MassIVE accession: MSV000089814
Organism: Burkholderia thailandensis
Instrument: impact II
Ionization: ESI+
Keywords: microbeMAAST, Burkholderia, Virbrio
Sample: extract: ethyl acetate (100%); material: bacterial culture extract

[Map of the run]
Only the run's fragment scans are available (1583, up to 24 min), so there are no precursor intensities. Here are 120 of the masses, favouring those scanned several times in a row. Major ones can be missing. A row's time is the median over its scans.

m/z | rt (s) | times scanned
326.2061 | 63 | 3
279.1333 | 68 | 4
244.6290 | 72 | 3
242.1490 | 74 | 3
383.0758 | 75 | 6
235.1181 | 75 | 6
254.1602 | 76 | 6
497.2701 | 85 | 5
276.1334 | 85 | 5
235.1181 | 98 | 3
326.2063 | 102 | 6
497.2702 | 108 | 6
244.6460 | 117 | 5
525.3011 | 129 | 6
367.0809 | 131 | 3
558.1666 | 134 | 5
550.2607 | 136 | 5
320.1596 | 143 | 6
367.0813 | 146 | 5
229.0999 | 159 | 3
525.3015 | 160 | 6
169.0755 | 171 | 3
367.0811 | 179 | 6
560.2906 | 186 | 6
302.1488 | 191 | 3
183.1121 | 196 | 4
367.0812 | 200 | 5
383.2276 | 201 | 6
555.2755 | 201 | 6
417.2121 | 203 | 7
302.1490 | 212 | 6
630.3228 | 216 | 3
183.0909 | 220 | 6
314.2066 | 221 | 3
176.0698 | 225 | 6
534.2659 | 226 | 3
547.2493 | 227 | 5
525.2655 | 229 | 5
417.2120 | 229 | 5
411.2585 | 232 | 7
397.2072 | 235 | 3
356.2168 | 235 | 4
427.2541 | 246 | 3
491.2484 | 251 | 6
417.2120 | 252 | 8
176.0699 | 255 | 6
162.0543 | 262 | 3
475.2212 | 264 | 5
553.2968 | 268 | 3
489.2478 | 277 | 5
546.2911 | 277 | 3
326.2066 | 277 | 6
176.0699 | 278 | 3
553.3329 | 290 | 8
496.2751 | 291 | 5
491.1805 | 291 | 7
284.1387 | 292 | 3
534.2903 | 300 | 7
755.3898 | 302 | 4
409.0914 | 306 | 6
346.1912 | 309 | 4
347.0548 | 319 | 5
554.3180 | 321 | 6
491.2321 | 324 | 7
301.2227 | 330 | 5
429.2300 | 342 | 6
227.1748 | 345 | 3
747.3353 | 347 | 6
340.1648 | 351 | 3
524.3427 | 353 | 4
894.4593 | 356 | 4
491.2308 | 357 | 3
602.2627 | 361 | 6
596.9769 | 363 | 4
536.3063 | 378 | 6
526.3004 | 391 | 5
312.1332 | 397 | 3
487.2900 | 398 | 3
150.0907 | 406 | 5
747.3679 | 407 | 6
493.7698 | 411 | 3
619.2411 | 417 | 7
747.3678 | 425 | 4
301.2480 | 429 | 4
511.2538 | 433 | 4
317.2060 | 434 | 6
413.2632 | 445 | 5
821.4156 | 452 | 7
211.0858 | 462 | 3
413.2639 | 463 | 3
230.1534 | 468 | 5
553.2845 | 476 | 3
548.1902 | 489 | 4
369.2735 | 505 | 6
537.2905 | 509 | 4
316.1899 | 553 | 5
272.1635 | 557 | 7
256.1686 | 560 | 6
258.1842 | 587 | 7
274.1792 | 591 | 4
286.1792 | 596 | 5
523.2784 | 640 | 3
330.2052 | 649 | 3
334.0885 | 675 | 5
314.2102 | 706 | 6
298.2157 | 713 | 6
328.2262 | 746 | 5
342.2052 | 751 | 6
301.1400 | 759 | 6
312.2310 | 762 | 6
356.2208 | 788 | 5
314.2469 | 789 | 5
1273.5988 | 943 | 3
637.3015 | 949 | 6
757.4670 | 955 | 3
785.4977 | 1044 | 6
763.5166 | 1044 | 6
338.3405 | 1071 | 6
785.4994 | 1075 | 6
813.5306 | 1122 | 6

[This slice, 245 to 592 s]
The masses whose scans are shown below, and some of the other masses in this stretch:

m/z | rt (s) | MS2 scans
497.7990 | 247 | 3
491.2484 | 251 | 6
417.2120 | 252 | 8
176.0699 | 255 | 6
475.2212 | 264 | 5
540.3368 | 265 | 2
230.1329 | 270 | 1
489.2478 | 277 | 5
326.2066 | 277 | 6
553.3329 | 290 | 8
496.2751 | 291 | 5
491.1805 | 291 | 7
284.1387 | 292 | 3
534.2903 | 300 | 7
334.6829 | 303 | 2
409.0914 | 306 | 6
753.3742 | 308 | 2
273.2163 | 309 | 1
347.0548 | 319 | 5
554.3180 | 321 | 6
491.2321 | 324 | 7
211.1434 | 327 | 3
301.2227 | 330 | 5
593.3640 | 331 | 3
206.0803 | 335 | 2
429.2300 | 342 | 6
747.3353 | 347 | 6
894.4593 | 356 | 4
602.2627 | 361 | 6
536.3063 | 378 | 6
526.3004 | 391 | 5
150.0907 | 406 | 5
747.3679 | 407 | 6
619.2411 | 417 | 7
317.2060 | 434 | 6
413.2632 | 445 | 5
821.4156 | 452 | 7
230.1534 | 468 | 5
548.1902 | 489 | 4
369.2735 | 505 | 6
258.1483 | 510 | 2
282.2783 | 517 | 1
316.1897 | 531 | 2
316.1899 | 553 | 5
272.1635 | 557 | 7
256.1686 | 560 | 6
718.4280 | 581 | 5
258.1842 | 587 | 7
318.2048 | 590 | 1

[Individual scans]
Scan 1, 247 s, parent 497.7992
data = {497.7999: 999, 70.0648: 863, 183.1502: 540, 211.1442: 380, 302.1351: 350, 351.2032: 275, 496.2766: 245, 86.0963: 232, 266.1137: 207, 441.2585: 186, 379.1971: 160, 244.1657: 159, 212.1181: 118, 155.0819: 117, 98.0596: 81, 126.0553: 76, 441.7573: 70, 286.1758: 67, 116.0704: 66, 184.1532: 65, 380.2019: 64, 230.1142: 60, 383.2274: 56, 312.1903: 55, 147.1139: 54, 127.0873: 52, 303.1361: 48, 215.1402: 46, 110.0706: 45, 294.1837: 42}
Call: Low-mass fragments fit 126.0553 C6H8NO2+, 116.0704 C5H10NO2+, 98.0596 C5H8NO+, 86.0963 C5H12N+, 70.0648 C4H8N+. Possible markers: 86.0963 (leucine or isoleucine immonium), 70.0648 (proline immonium). Formula: undetermined. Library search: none.

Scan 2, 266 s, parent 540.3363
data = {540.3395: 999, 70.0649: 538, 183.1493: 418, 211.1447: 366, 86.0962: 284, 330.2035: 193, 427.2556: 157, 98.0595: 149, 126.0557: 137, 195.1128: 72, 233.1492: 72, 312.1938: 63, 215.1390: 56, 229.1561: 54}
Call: Tentatively CCC(C)C(N)C(=O)N1CCCC1C(=O)N1CCCC1C(=O)NC(CC(C)C)C(=O)NC(C(=O)O)C(C)O or a related isomer (C26H45N5O7, [M+H]+). Class: Polypeptides.
Structure candidates for C26H45N5O7 [M+H]+, most likely first: 0.28 CCC(C)C(N)C(=O)N1CCCC1C(=O)N1CCCC1C(=O)NC(CC(C)C)C(=O)NC(C(=O)O)C(C)O | 0.03 CCC(C)C(N)C(=O)N1CCCC1C(=O)N1CCCC1C(=O)NC(C(=O)NC(C(=O)O)C(C)O)C(C)CC (in silico) | 0.03 CC(C)CC(N)C(=O)N1CCCC1C(=O)N1CCCC1C(=O)NC(CC(C)C)C(=O)NC(C(=O)O)C(C)O (in silico) | 0.66 not listed

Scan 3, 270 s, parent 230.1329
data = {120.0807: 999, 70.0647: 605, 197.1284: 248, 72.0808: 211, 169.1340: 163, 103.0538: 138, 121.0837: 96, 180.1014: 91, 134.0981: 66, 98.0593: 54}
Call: Low-mass fragments fit 72.0808 C4H10N+, 70.0647 C4H8N+. Possible markers: 70.0647 (proline immonium). Formula: undetermined. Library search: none.

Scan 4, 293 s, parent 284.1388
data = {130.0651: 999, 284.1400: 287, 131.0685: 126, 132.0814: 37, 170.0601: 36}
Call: [M+H]+ of C16H17N3O2; probably cyclo(L-Trp-L-Pro), O=C1NC(Cc2c[nH]c3ccccc23)C(=O)N2CCCC12 or a near isomer.

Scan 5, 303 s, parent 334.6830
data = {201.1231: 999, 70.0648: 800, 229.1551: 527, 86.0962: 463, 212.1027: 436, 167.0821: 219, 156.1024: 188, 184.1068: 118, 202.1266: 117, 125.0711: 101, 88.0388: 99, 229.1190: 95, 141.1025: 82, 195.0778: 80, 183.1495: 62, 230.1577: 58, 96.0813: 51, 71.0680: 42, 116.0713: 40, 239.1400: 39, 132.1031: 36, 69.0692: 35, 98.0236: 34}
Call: Low-mass fragments fit 125.0711 C6H9N2O+, 88.0388 C3H6NO2+, 86.0962 C5H12N+, 70.0648 C4H8N+. Possible markers: 86.0962 (leucine or isoleucine immonium), 70.0648 (proline immonium). Formula: undetermined. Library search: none.

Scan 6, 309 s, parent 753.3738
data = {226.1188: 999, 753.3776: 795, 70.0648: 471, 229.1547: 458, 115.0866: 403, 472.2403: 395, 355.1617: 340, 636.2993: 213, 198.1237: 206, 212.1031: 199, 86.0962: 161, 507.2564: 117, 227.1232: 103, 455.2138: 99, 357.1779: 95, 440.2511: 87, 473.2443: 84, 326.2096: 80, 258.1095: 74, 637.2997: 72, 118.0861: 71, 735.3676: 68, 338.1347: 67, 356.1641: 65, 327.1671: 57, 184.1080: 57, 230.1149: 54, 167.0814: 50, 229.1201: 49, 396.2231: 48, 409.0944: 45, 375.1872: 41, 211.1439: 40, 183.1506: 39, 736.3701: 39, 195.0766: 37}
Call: Ion C33H53N8O12+, likely [M+H]+ of C33H52N8O12; structure open.

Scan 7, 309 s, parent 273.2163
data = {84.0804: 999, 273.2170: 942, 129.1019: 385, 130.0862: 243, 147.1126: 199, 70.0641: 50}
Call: [M+H]+ of C14H28N2O3; best candidate, uncertain: Lys-C8:0, CCCCCCCC(=O)NC(CCCCN)C(=O)O. Class: Carboxylic acids and derivatives.
Structure candidates for C14H28N2O3 [M+H]+, most likely first: 0.61 Lys-C8:0, CCCCCCCC(=O)NC(CCCCN)C(=O)O | 0.10 N(6)-(Octanoyl)lysine, CCCCCCCC(=O)NCCCCC(N)C(=O)O | 0.29 not listed

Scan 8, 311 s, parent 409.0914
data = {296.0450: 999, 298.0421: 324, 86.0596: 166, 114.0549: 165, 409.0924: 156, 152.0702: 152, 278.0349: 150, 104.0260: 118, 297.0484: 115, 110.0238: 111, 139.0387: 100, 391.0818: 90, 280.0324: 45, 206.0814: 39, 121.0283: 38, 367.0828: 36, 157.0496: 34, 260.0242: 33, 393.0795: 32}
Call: Ion C16H23Cl2N2O6+, likely [M+H]+ of C16H22Cl2N2O6; structure open.
Structure candidates for C16H22Cl2N2O6 [M+H]+, most likely first: 0.18 CC(=O)NC(C)C(=O)NC1C2CC(O)CC(O)=C2C(=O)OC1(C)C(Cl)Cl (in silico) | 0.82 not listed

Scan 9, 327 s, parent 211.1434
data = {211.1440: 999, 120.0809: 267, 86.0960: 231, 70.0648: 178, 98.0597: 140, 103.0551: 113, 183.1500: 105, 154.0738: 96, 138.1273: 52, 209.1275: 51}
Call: Fragments: 120.0809 C8H10N+, 86.0960 C5H12N+, 70.0648 C4H8N+. Ion formula C11H19N2O2+; adduct and structure open. Class: Carboxylic acids and derivatives.

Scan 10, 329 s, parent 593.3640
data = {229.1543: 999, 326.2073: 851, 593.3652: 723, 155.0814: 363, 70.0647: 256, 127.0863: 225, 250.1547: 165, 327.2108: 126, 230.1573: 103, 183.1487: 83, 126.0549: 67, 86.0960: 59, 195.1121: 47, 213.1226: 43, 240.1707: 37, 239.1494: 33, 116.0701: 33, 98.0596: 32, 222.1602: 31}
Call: Ion C29H49N6O7+, likely [M+H]+ of C29H48N6O7; structure open. Class: Polypeptides.

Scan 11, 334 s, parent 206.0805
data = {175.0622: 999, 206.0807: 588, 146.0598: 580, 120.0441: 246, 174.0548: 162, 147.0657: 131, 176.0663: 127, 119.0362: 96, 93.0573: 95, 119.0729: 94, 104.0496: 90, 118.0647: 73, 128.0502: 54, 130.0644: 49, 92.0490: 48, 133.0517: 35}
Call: Ion C11H12NO3+, likely [M+H]+ of C11H11NO3; structure open.

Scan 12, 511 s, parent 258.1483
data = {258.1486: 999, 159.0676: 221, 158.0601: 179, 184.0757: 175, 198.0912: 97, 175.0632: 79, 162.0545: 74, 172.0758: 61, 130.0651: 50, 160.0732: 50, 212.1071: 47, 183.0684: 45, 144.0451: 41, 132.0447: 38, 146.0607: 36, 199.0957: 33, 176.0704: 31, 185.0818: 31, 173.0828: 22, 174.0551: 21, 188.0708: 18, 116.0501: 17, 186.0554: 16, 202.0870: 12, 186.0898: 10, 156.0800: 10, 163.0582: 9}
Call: Neutral losses: C2H6O to 212.1071. Low-mass fragments fit 130.0651 C9H8N+. Possible markers: 130.0651 (indole methylene). Candidate ion formulas, none certain: C16H20NO2+ 0.69. If right, neutral C16H19NO2, [M+H]+. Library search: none.

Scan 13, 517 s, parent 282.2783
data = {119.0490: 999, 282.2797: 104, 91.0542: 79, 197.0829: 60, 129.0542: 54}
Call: Best ion formula, uncertain: C18H36NO+.

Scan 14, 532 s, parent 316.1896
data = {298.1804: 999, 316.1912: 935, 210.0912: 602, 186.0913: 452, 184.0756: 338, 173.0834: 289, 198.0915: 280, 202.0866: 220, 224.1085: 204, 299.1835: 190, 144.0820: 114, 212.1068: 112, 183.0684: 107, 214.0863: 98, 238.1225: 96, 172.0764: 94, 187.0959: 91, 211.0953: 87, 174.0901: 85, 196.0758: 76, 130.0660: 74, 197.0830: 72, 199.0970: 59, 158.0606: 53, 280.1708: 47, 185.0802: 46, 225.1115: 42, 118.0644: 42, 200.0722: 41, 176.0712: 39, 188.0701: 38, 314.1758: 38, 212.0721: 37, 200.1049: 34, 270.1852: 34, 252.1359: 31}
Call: Neutral losses: H2O to 298.1804. Candidate ion formulas, none certain: C19H26NO3+ 0.95. If right, neutral C19H25NO3, [M+H]+. Assuming C19H26NO3+: fragment formulas: 298.1804 C19H24NO2+, 212.1068 C14H14NO+, 202.0866 C12H12NO2+, 198.0915 C13H12NO+, 186.0913 C12H12NO+, 184.0756 C12H10NO+. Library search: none.

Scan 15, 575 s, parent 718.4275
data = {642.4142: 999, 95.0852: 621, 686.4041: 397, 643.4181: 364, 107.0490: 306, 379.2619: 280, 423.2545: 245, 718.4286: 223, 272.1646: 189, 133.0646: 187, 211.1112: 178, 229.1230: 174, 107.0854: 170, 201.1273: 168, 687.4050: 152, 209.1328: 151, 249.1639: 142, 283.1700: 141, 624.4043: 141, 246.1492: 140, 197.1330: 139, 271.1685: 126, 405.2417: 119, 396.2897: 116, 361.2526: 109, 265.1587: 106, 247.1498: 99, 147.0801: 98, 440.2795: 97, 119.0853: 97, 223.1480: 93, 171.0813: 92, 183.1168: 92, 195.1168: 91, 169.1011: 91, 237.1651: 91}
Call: Neutral losses: CH4O to 686.4041. Low-mass fragments fit 169.1011 C13H13+, 119.0853 C9H11+, 107.0854 C8H11+, 107.0490 C7H7O+, 95.0852 C7H11+. Formula: undetermined. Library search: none.

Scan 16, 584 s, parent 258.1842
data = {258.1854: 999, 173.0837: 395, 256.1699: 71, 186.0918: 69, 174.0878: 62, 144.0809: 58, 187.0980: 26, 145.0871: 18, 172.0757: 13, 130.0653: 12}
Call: Peaks explained: 186.0918 C12H12NO+, 144.0809 C10H10N+. [M+H]+ of C17H23NO, probably HMHQ, CCCCCCCc1[nH]c2ccccc2c(=O)c1C. Class: Quinolines and derivatives.
Structure candidates for C17H23NO [M+H]+, most likely first: 0.83 HMHQ, CCCCCCCc1[nH]c2ccccc2c(=O)c1C | 0.17 not listed

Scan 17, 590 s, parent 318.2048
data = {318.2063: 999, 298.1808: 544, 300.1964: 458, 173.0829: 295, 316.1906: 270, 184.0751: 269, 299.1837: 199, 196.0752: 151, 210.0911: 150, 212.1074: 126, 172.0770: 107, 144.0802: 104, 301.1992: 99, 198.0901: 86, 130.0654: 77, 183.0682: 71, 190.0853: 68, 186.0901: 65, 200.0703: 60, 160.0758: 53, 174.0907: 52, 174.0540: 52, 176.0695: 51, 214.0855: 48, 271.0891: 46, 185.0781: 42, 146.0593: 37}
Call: Low-mass fragments fit 144.0802 C10H10N+, 130.0654 C9H8N+. Candidate ion formulas, none certain: C19H28NO3+ 0.94. If right, neutral C19H27NO3, [M+H]+. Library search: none.

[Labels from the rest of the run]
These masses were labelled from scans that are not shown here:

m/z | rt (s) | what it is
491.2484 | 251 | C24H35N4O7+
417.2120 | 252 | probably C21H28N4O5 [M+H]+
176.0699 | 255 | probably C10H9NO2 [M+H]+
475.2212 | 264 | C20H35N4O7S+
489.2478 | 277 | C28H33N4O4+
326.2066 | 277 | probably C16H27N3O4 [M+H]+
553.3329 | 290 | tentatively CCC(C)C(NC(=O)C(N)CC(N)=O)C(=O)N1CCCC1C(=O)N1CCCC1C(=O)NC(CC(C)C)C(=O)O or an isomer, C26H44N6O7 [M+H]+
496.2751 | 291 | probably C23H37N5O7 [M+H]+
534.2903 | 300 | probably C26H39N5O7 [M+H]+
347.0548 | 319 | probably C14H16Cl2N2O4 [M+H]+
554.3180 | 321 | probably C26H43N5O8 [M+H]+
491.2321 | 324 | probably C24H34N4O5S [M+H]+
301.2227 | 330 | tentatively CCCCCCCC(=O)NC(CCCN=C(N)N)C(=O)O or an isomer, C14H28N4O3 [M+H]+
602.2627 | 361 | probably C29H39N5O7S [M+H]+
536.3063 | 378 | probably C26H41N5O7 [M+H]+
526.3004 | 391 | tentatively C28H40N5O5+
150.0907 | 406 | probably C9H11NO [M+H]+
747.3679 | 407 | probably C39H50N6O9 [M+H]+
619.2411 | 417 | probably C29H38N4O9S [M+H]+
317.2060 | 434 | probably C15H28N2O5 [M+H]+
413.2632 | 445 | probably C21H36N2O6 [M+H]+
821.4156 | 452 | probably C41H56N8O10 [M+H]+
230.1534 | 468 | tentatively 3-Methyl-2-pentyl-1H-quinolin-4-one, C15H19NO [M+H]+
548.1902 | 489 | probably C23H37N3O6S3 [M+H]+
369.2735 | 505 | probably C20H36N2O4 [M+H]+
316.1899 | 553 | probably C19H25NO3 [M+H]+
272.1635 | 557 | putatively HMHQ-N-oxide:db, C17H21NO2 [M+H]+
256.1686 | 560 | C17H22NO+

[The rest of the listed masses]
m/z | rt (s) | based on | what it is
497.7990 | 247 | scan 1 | not assigned
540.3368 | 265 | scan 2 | tentatively CCC(C)C(N)C(=O)N1CCCC1C(=O)N1CCCC1C(=O)NC(CC(C)C)C(=O)NC(C(=O)O)C(C)O or an isomer, C26H45N5O7 [M+H]+
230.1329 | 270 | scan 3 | not assigned
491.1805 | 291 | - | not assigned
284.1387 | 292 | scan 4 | likely cyclo(L-Trp-L-Pro) or an isomer, C16H17N3O2 [M+H]+
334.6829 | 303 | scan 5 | not assigned
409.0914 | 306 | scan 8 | probably C16H22Cl2N2O6 [M+H]+
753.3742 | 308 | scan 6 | probably C33H52N8O12 [M+H]+
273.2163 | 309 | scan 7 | tentatively Lys-C8:0, C14H28N2O3 [M+H]+
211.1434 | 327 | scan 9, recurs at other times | C11H19N2O2+ (perhaps background, or a peak's tail)
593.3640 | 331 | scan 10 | probably C29H48N6O7 [M+H]+
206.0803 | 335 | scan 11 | probably C11H11NO3 [M+H]+
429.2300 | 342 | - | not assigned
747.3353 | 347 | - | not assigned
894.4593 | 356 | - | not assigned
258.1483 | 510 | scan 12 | not assigned
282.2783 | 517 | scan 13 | tentatively C18H36NO+
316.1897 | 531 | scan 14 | not assigned
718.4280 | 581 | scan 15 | not assigned
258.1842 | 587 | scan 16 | likely HMHQ, C17H23NO [M+H]+
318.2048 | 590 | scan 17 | not assigned